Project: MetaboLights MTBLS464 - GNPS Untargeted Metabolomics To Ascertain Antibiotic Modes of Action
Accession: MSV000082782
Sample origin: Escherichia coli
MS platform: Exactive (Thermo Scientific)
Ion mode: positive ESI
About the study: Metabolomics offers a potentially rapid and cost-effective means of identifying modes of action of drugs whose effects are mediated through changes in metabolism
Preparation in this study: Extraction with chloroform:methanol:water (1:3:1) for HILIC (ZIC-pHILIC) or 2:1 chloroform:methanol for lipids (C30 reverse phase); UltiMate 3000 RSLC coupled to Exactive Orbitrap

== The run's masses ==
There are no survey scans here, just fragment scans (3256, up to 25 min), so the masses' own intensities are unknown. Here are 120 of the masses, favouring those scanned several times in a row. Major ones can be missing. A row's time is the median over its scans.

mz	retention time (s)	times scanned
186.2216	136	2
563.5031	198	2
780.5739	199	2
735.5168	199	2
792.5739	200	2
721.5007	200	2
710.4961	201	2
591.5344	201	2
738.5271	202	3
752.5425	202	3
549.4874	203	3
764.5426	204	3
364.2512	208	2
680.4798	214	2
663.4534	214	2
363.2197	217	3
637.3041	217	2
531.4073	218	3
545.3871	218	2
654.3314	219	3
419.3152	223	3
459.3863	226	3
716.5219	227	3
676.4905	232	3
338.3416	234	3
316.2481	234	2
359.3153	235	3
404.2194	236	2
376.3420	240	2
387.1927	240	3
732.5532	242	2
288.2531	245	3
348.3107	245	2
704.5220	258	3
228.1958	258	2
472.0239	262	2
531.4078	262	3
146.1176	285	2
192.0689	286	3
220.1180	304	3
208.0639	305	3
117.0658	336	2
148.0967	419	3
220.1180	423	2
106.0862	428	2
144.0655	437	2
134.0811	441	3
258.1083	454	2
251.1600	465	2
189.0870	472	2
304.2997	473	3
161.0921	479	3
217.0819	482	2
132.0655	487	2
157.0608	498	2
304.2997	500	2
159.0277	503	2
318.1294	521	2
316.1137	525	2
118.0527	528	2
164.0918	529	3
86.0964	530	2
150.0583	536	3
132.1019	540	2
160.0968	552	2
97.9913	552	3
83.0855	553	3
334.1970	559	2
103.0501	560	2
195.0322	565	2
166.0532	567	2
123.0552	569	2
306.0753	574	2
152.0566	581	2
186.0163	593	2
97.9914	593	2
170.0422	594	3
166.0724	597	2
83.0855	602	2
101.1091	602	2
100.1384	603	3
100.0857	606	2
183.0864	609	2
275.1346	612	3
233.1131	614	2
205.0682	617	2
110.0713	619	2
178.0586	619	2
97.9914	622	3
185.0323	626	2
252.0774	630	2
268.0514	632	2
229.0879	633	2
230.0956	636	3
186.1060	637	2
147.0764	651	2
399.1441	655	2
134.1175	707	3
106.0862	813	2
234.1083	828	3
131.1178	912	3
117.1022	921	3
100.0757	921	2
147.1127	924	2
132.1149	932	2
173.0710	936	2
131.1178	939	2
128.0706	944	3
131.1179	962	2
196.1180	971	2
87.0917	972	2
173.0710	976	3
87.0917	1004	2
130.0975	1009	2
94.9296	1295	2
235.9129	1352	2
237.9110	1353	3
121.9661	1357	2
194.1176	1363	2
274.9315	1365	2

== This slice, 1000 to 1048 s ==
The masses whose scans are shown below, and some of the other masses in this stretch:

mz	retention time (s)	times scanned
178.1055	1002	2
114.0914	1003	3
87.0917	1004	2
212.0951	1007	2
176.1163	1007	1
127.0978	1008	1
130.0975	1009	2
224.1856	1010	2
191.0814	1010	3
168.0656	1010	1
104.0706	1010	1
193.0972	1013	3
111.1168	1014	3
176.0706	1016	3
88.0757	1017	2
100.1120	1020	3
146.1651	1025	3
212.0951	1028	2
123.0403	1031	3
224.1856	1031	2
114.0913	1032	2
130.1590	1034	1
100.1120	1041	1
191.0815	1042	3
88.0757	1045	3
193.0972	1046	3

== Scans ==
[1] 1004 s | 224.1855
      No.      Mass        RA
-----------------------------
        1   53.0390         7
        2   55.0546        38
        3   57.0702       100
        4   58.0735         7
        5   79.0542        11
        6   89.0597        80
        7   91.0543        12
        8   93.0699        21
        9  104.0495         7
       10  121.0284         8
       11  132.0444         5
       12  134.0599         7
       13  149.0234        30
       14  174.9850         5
Best structure, with high confidence: Triethylene glycol monobutyl ether, CCCCOCCOCCOCCO (C10H22O4, [M+NH4]+). (p = 0.97). Class: Organooxygen compounds.
Chance of each structure for C10H22O4 [M+NH4]+: Triethylene glycol monobutyl ether, CCCCOCCOCCOCCO: 97%; not listed: 3%
Peak formulas, by exact mass: 93.0699 = C7H9+; 91.0543 = C7H7+; 89.0597 = C4H9O2+ (piece *CCOCCO); 79.0542 = C6H7+; 57.0702 = C4H9+ (piece *CCCC); 55.0546 = C4H7+; 53.0390 = C4H5+

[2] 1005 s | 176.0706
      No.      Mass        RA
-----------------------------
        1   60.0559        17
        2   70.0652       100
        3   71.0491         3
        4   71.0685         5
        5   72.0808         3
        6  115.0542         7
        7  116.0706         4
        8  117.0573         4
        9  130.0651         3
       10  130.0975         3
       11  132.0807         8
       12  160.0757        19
Ion formula probably C10H10NO2+.

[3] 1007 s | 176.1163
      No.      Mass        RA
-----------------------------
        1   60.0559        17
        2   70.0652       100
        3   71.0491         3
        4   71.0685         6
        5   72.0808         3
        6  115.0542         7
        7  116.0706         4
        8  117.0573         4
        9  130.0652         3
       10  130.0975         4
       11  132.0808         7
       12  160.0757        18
By mass alone: 132.0808 C9H10N+, 115.0542 C9H7+, 70.0652 C4H8N+. Commonly read as 70.0652 (proline immonium), though other structures fit. Formula: undetermined. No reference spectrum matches.

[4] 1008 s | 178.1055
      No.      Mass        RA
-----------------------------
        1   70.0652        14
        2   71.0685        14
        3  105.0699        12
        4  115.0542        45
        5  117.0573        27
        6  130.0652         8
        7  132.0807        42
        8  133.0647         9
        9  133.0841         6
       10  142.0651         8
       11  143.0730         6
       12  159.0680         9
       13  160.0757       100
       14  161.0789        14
By mass alone: 70.0652 C4H8N+. Formula: undetermined. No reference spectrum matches.

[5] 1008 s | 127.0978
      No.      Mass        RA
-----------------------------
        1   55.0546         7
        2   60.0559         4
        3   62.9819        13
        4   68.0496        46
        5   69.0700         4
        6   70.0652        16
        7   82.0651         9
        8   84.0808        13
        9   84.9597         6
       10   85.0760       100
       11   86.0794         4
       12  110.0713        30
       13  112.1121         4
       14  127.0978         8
Ion C5H11N4+, likely [M+H]+ of C5H10N4; structure open. (p = 0.83). Class: Organonitrogen compounds.
Chance of each structure for C5H10N4 [M+H]+: 2-(3-cyanopropyl)guanidine, N#CCCCN=C(N)N: 49%; 5,6-dihydro-1H-pyridazine-2-carboximidamide, N=C(N)N1C=CCCN1: 4%; not listed: 47%
Peak formulas, by exact mass: 127.0978 = C5H11N4+ (precursor); 110.0713 = C5H8N3+; 85.0760 = C4H9N2+; 70.0652 = C4H8N+; 68.0496 = C4H6N+

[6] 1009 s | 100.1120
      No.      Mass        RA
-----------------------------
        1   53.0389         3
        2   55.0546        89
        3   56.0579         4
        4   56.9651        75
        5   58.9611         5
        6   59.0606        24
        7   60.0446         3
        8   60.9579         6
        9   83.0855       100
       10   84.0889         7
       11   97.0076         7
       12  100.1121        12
The ion is C6H14N+. (p = 1.00). Class: Organonitrogen compounds.
Peak formulas, by exact mass: 100.1121 = C6H14N+ (precursor); 83.0855 = C6H11+; 55.0546 = C4H7+

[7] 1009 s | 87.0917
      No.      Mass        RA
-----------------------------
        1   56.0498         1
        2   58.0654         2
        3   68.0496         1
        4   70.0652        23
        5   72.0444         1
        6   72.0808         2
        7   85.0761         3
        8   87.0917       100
Ion C4H11N2+, likely [M+H]+ of C4H10N2; structure open. (p = 0.93).
Chance of each structure for C4H10N2 [M+H]+: Piperazine, C1CNCCN1: 39%; pyrrolidin-3-amine, NC1CCNC1: 4%; not listed: 57%
Peak formulas, by exact mass: 87.0917 = C4H11N2+ (precursor); 70.0652 = C4H8N+; 58.0654 = C3H8N+

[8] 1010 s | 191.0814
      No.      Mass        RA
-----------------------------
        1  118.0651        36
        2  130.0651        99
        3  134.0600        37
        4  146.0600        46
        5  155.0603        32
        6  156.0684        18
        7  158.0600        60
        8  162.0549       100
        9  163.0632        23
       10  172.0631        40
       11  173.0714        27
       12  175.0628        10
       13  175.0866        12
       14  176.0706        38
The ion is C10H11N2O2+. (p = 0.98).
Peak formulas, by exact mass: 173.0714 = C10H9N2O+; 172.0631 = C10H8N2O+•; 163.0632 = C9H9NO2+•; 162.0549 = C9H8NO2+; 156.0684 = C10H8N2+•; 155.0603 = C10H7N2+; 146.0600 = C9H8NO+; 134.0600 = C8H8NO+; 130.0651 = C9H8N+; 118.0651 = C8H8N+

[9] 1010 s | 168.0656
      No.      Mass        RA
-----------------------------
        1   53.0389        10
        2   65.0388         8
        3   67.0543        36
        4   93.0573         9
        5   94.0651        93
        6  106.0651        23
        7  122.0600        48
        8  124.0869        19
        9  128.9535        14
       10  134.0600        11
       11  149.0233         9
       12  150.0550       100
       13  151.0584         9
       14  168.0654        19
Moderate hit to Pyridoxal, Cc1ncc(CO)c(C=O)c1O; C8H9NO3 as [M+H]+. The formula is firmer than the structure. Belongs to Organoheterocyclic compounds / Pyridines and derivatives.
Peak formulas, by exact mass: 168.0654 = C8H10NO3+ (precursor); 150.0550 = C8H8NO2+; 122.0600 = C7H8NO+; 106.0651 = C7H8N+; 94.0651 = C6H8N+; 67.0543 = C5H7+; 65.0388 = C5H5+

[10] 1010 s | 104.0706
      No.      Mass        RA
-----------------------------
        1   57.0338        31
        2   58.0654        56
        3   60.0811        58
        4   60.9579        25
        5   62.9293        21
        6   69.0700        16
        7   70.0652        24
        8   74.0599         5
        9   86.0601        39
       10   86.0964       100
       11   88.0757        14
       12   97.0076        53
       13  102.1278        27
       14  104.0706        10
Ion C4H10NO2+, likely [M+H]+ of C4H9NO2; structure open.

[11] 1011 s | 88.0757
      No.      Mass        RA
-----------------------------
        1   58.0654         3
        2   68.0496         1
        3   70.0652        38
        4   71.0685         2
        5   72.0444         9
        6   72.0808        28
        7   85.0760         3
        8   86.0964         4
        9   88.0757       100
The ion is C4H10NO+. May be an in-source fragment. (p = 0.96).
Peak formulas, by exact mass: 88.0757 = C4H10NO+ (precursor); 72.0444 = C3H6NO+; 70.0652 = C4H8N+; 58.0654 = C3H8N+

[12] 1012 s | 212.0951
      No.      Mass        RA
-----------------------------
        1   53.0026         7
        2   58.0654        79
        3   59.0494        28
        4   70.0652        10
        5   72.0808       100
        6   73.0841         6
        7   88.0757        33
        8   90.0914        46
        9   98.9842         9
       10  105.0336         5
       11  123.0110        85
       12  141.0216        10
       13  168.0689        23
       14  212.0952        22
The ion is C7H18NO4S+. (p = 1.00).
Peak formulas, by exact mass: 212.0952 = C7H18NO4S+ (precursor); 168.0689 = C5H14NO3S+; 141.0216 = C3H9O4S+; 123.0110 = C3H7O3S+; 105.0336 = C7H5O+; 90.0914 = C4H12NO+; 88.0757 = C4H10NO+; 72.0808 = C4H10N+; 70.0652 = C4H8N+; 59.0494 = C3H7O+; 58.0654 = C3H8N+; 53.0026 = C3HO+

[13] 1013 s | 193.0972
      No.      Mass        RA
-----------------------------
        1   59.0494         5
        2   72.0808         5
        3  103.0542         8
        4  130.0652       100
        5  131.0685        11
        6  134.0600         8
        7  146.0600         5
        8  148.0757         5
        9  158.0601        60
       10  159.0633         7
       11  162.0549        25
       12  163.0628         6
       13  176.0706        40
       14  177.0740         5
The ion is C10H13N2O2+. (p = 1.00). Class: Indoles and derivatives.
Peak formulas, by exact mass: 176.0706 = C10H10NO2+; 162.0549 = C9H8NO2+; 158.0601 = C10H8NO+; 148.0757 = C9H10NO+; 146.0600 = C9H8NO+; 134.0600 = C8H8NO+; 130.0652 = C9H8N+; 103.0542 = C8H7+; 72.0808 = C4H10N+; 59.0494 = C3H7O+

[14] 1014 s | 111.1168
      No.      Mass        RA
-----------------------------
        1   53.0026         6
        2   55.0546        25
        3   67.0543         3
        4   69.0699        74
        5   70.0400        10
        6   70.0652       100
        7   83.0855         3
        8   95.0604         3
Losses from the precursor: C3H6 to 69.0699, C4H8 to 55.0546. By mass alone: 69.0699 C5H9+, 55.0546 C4H7+. Formula: undetermined. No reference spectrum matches.

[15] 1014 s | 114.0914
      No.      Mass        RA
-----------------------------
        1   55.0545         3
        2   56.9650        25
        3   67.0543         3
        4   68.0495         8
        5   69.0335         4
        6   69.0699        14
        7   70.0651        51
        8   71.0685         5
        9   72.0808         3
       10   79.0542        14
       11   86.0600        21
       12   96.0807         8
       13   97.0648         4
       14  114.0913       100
The ion is C6H12NO+. (p = 1.00).
Chance of each structure for C6H13NO2 [M+H-H2O]+: Aminocaproic acid, NCCCCCC(=O)O: 12%; 5-amino-3-methylpentanoic acid, CC(CCN)CC(=O)O: 3%; not listed: 85%
Peak formulas, by exact mass: 114.0913 = C6H12NO+ (precursor); 97.0648 = C6H9O+; 96.0807 = C6H10N+; 86.0600 = C4H8NO+; 79.0542 = C6H7+; 72.0808 = C4H10N+; 70.0651 = C4H8N+; 69.0699 = C5H9+; 69.0335 = C4H5O+; 68.0495 = C4H6N+; 67.0543 = C5H7+; 55.0545 = C4H7+

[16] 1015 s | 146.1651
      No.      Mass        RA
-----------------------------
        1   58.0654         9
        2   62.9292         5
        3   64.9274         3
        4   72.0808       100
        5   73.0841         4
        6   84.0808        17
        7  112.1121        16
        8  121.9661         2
Putatively spermidine (C7H19N3, [M+H]+): NCCCCNCCCN. (Organic nitrogen compounds / Organonitrogen compounds).
Peak formulas, by exact mass: 72.0808 = C4H10N+ (piece *CCCCN); 58.0654 = C3H8N+

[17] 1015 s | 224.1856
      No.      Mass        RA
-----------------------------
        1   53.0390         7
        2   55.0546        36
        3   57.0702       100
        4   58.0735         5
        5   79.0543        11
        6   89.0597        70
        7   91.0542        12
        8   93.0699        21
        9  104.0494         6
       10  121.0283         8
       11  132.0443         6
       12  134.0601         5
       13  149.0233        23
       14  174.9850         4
Best structure, with high confidence: Triethylene glycol monobutyl ether, CCCCOCCOCCOCCO (C10H22O4, [M+NH4]+). (p = 0.97).
Chance of each structure for C10H22O4 [M+NH4]+: Triethylene glycol monobutyl ether, CCCCOCCOCCOCCO: 97%; not listed: 3%
Peak formulas, by exact mass: 93.0699 = C7H9+; 91.0542 = C7H7+; 89.0597 = C4H9O2+ (piece *CCOCCO); 79.0543 = C6H7+; 57.0702 = C4H9+ (piece *CCCC); 55.0546 = C4H7+; 53.0390 = C4H5+

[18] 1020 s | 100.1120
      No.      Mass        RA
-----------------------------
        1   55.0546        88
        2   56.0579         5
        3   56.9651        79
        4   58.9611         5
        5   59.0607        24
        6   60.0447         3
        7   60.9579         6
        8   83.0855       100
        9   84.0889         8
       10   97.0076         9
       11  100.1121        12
The ion is C6H14N+. (p = 1.00).
Peak formulas, by exact mass: 100.1121 = C6H14N+ (precursor); 83.0855 = C6H11+; 55.0546 = C4H7+

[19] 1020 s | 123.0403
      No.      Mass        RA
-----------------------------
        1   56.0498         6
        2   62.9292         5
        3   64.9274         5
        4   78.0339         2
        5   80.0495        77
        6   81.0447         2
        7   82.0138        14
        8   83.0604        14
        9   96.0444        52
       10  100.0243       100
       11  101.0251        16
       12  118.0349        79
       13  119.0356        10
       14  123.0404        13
By mass alone: 56.0498 C3H6N+. Formula: undetermined. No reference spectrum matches.

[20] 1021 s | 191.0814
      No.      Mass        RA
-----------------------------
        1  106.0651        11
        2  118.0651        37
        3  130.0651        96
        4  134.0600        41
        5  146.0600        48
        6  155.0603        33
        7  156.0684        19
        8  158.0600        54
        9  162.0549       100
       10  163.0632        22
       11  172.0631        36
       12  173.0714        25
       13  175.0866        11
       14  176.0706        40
The ion is C10H11N2O2+. (p = 0.98).
Peak formulas, by exact mass: 173.0714 = C10H9N2O+; 172.0631 = C10H8N2O+•; 163.0632 = C9H9NO2+•; 162.0549 = C9H8NO2+; 156.0684 = C10H8N2+•; 155.0603 = C10H7N2+; 146.0600 = C9H8NO+; 134.0600 = C8H8NO+; 130.0651 = C9H8N+; 118.0651 = C8H8N+; 106.0651 = C7H8N+

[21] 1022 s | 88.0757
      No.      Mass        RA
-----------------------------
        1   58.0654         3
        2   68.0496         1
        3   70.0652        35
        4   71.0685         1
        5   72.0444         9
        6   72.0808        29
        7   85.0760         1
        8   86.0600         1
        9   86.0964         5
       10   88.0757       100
The ion is C4H10NO+. May be an in-source fragment. (p = 0.96).
Peak formulas, by exact mass: 88.0757 = C4H10NO+ (precursor); 72.0444 = C3H6NO+; 70.0652 = C4H8N+; 58.0654 = C3H8N+

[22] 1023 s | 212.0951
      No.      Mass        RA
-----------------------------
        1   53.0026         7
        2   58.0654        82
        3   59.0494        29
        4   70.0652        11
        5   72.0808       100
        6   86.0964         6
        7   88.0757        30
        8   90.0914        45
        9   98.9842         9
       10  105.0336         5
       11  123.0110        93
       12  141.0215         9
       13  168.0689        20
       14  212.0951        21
The ion is C7H18NO4S+. (p = 1.00).
Peak formulas, by exact mass: 212.0951 = C7H18NO4S+ (precursor); 168.0689 = C5H14NO3S+; 141.0215 = C3H9O4S+; 123.0110 = C3H7O3S+; 105.0336 = C7H5O+; 90.0914 = C4H12NO+; 88.0757 = C4H10NO+; 86.0964 = C5H12N+; 72.0808 = C4H10N+; 70.0652 = C4H8N+; 59.0494 = C3H7O+; 58.0654 = C3H8N+; 53.0026 = C3HO+

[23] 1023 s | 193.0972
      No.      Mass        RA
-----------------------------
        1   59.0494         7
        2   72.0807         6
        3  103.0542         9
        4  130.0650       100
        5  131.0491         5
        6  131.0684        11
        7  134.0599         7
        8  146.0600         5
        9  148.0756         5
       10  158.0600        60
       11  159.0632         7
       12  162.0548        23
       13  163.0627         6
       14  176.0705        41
The ion is C10H13N2O2+. (p = 1.00). Class: Indoles and derivatives.
Peak formulas, by exact mass: 176.0705 = C10H10NO2+; 162.0548 = C9H8NO2+; 158.0600 = C10H8NO+; 148.0756 = C9H10NO+; 146.0600 = C9H8NO+; 134.0599 = C8H8NO+; 131.0491 = C9H7O+; 130.0650 = C9H8N+; 103.0542 = C8H7+; 72.0807 = C4H10N+; 59.0494 = C3H7O+

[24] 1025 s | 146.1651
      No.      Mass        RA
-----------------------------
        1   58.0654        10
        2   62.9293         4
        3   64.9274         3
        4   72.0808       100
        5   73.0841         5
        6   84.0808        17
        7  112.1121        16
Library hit: spermidine; C7H19N3; [M+H]+; NCCCCNCCCN.
Peak formulas, by exact mass: 72.0808 = C4H10N+ (piece *CCCCN); 58.0654 = C3H8N+

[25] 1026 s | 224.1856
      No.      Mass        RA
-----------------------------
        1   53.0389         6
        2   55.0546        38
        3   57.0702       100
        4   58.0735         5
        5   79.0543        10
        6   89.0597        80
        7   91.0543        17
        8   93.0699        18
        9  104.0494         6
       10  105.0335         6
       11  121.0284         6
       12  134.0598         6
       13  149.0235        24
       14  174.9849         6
Best structure, with high confidence: Triethylene glycol monobutyl ether, CCCCOCCOCCOCCO (C10H22O4, [M+NH4]+). (p = 0.97). Class: Organooxygen compounds.
Chance of each structure for C10H22O4 [M+NH4]+: Triethylene glycol monobutyl ether, CCCCOCCOCCOCCO: 97%; not listed: 3%
Peak formulas, by exact mass: 93.0699 = C7H9+; 91.0543 = C7H7+; 89.0597 = C4H9O2+ (piece *CCOCCO); 79.0543 = C6H7+; 57.0702 = C4H9+ (piece *CCCC); 55.0546 = C4H7+; 53.0389 = C4H5+

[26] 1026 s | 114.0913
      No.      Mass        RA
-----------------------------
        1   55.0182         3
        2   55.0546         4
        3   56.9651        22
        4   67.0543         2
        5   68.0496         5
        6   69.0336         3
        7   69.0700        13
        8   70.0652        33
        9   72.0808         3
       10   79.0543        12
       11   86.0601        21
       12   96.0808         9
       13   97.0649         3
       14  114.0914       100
The ion is C6H12NO+. (p = 1.00).
Chance of each structure for C6H13NO2 [M+H-H2O]+: Aminocaproic acid, NCCCCCC(=O)O: 12%; 5-amino-3-methylpentanoic acid, CC(CCN)CC(=O)O: 3%; not listed: 85%
Peak formulas, by exact mass: 114.0914 = C6H12NO+ (precursor); 97.0649 = C6H9O+; 96.0808 = C6H10N+; 86.0601 = C4H8NO+; 79.0543 = C6H7+; 72.0808 = C4H10N+; 70.0652 = C4H8N+; 69.0700 = C5H9+; 69.0336 = C4H5O+; 68.0496 = C4H6N+; 67.0543 = C5H7+; 55.0546 = C4H7+; 55.0182 = C3H3O+

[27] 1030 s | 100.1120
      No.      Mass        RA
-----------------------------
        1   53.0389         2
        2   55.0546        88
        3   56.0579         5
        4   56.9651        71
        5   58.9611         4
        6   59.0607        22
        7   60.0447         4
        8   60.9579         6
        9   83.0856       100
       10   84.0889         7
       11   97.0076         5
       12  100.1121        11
The ion is C6H14N+. (p = 1.00). Class: Organonitrogen compounds.
Peak formulas, by exact mass: 100.1121 = C6H14N+ (precursor); 83.0856 = C6H11+; 55.0546 = C4H7+

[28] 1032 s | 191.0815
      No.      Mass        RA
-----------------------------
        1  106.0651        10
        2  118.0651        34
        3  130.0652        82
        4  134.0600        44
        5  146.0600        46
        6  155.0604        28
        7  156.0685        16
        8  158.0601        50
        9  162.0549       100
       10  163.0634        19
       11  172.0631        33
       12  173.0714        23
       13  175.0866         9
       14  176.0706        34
The ion is C10H11N2O2+. (p = 0.98).
Peak formulas, by exact mass: 173.0714 = C10H9N2O+; 172.0631 = C10H8N2O+•; 163.0634 = C9H9NO2+•; 162.0549 = C9H8NO2+; 156.0685 = C10H8N2+•; 155.0604 = C10H7N2+; 146.0600 = C9H8NO+; 134.0600 = C8H8NO+; 130.0652 = C9H8N+; 118.0651 = C8H8N+; 106.0651 = C7H8N+

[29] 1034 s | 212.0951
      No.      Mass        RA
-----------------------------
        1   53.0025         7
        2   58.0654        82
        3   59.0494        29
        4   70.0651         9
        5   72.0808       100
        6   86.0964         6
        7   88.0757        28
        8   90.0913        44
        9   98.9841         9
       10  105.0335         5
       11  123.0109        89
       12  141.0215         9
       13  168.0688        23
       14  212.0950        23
The ion is C7H18NO4S+. (p = 1.00).
Peak formulas, by exact mass: 212.0950 = C7H18NO4S+ (precursor); 168.0688 = C5H14NO3S+; 141.0215 = C3H9O4S+; 123.0109 = C3H7O3S+; 105.0335 = C7H5O+; 90.0913 = C4H12NO+; 88.0757 = C4H10NO+; 86.0964 = C5H12N+; 72.0808 = C4H10N+; 70.0651 = C4H8N+; 59.0494 = C3H7O+; 58.0654 = C3H8N+; 53.0025 = C3HO+

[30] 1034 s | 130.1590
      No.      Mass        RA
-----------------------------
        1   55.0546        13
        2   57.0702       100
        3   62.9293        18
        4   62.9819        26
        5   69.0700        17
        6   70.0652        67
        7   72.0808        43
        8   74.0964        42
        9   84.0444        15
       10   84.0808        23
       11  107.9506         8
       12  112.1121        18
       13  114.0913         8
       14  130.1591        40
The ion is C8H20N+. (p = 1.00). Class: Organonitrogen compounds.
Peak formulas, by exact mass: 130.1591 = C8H20N+ (precursor); 74.0964 = C4H12N+; 72.0808 = C4H10N+; 69.0700 = C5H9+; 57.0702 = C4H9+; 55.0546 = C4H7+

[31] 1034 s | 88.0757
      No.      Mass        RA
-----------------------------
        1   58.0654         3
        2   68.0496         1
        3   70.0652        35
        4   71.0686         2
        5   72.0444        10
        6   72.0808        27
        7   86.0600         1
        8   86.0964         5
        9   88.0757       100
The ion is C4H10NO+. May be an in-source fragment. (p = 0.96).
Peak formulas, by exact mass: 88.0757 = C4H10NO+ (precursor); 72.0444 = C3H6NO+; 70.0652 = C4H8N+; 58.0654 = C3H8N+

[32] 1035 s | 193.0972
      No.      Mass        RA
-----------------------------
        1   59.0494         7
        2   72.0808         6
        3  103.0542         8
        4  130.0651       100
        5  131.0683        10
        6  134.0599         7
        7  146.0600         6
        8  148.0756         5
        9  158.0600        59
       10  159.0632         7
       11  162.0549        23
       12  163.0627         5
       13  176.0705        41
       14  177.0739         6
The ion is C10H13N2O2+. (p = 1.00). Class: Indoles and derivatives.
Peak formulas, by exact mass: 176.0705 = C10H10NO2+; 162.0549 = C9H8NO2+; 158.0600 = C10H8NO+; 148.0756 = C9H10NO+; 146.0600 = C9H8NO+; 134.0599 = C8H8NO+; 130.0651 = C9H8N+; 103.0542 = C8H7+; 72.0808 = C4H10N+; 59.0494 = C3H7O+

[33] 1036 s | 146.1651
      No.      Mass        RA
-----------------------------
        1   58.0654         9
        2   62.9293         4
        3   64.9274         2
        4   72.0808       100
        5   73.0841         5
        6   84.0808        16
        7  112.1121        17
Level 2: spermidine | C7H19N3 | [M+H]+ | NCCCCNCCCN. Belongs to Organonitrogen compounds.
Peak formulas, by exact mass: 72.0808 = C4H10N+ (piece *CCCCN); 58.0654 = C3H8N+

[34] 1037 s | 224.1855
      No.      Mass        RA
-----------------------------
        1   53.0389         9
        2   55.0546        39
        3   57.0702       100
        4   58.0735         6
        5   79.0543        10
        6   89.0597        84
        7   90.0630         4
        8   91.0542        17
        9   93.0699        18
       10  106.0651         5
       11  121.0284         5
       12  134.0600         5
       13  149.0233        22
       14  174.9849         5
Best structure, with high confidence: Triethylene glycol monobutyl ether, CCCCOCCOCCOCCO (C10H22O4, [M+NH4]+). (p = 0.97). Class: Organooxygen compounds.
Chance of each structure for C10H22O4 [M+NH4]+: Triethylene glycol monobutyl ether, CCCCOCCOCCOCCO: 97%; not listed: 3%
Peak formulas, by exact mass: 93.0699 = C7H9+; 91.0542 = C7H7+; 89.0597 = C4H9O2+ (piece *CCOCCO); 79.0543 = C6H7+; 57.0702 = C4H9+ (piece *CCCC); 55.0546 = C4H7+; 53.0389 = C4H5+

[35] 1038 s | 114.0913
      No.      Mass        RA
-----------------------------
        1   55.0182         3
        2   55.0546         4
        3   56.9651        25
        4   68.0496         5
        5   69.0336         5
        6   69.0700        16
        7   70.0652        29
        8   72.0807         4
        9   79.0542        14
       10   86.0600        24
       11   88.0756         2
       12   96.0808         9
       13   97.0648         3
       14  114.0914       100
The ion is C6H12NO+. (p = 1.00).
Chance of each structure for C6H13NO2 [M+H-H2O]+: Aminocaproic acid, NCCCCCC(=O)O: 12%; 5-amino-3-methylpentanoic acid, CC(CCN)CC(=O)O: 3%; not listed: 85%
Peak formulas, by exact mass: 114.0914 = C6H12NO+ (precursor); 97.0648 = C6H9O+; 96.0808 = C6H10N+; 88.0756 = C4H10NO+; 86.0600 = C4H8NO+; 79.0542 = C6H7+; 72.0807 = C4H10N+; 70.0652 = C4H8N+; 69.0700 = C5H9+; 69.0336 = C4H5O+; 68.0496 = C4H6N+; 55.0546 = C4H7+; 55.0182 = C3H3O+

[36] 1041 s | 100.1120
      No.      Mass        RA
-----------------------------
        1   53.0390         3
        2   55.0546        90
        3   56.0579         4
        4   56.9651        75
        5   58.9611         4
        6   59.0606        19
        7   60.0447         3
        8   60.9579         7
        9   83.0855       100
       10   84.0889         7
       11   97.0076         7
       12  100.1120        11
The ion is C6H14N+. (p = 1.00). Class: Organonitrogen compounds.
Peak formulas, by exact mass: 100.1120 = C6H14N+ (precursor); 83.0855 = C6H11+; 55.0546 = C4H7+

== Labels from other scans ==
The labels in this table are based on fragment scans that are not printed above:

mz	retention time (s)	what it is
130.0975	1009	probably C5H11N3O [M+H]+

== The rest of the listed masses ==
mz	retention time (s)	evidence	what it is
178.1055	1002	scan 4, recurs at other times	unlabelled (perhaps background, or a peak's tail)
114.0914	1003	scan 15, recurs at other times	C6H12NO+ (perhaps background, or a peak's tail)
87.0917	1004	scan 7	probably C4H10N2 [M+H]+
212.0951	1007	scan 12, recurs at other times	C7H18NO4S+ (perhaps background, or a peak's tail)
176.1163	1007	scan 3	unlabelled
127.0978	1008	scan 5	probably C5H10N4 [M+H]+
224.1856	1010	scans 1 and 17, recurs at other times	Triethylene glycol monobutyl ether, C10H22O4 [M+NH4]+, usually a lab contaminant (perhaps background, or a peak's tail)
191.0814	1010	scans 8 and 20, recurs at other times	C10H11N2O2+ (perhaps background, or a peak's tail)
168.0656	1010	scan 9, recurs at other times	tentatively Pyridoxal or an isomer, C8H9NO3 [M+H]+ (perhaps background, or a peak's tail)
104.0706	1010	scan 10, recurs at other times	probably C4H9NO2 [M+H]+ (perhaps background, or a peak's tail)
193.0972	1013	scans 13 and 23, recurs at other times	C10H13N2O2+ (perhaps background, or a peak's tail)
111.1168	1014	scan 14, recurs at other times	unlabelled (perhaps background, or a peak's tail)
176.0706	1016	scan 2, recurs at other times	tentatively C10H10NO2+ (perhaps background, or a peak's tail)
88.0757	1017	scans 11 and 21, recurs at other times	C4H10NO+ (perhaps background, or a peak's tail)
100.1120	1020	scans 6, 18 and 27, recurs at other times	C6H14N+ (perhaps background, or a peak's tail)
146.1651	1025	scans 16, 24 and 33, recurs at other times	putatively spermidine, C7H19N3 [M+H]+ (perhaps background, or a peak's tail)
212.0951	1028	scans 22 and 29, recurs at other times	C7H18NO4S+ (perhaps background, or a peak's tail)
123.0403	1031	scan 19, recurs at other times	unlabelled (perhaps background, or a peak's tail)
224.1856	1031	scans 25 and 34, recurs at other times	Triethylene glycol monobutyl ether, C10H22O4 [M+NH4]+, usually a lab contaminant (perhaps background, or a peak's tail)
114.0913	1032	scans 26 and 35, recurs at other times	C6H12NO+ (perhaps background, or a peak's tail)
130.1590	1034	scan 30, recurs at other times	C8H20N+ (perhaps background, or a peak's tail)
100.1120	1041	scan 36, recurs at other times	C6H14N+ (perhaps background, or a peak's tail)
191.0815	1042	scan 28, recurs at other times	C10H11N2O2+ (perhaps background, or a peak's tail)
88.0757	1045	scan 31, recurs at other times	C4H10NO+ (perhaps background, or a peak's tail)
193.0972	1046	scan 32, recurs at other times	C10H13N2O2+ (perhaps background, or a peak's tail)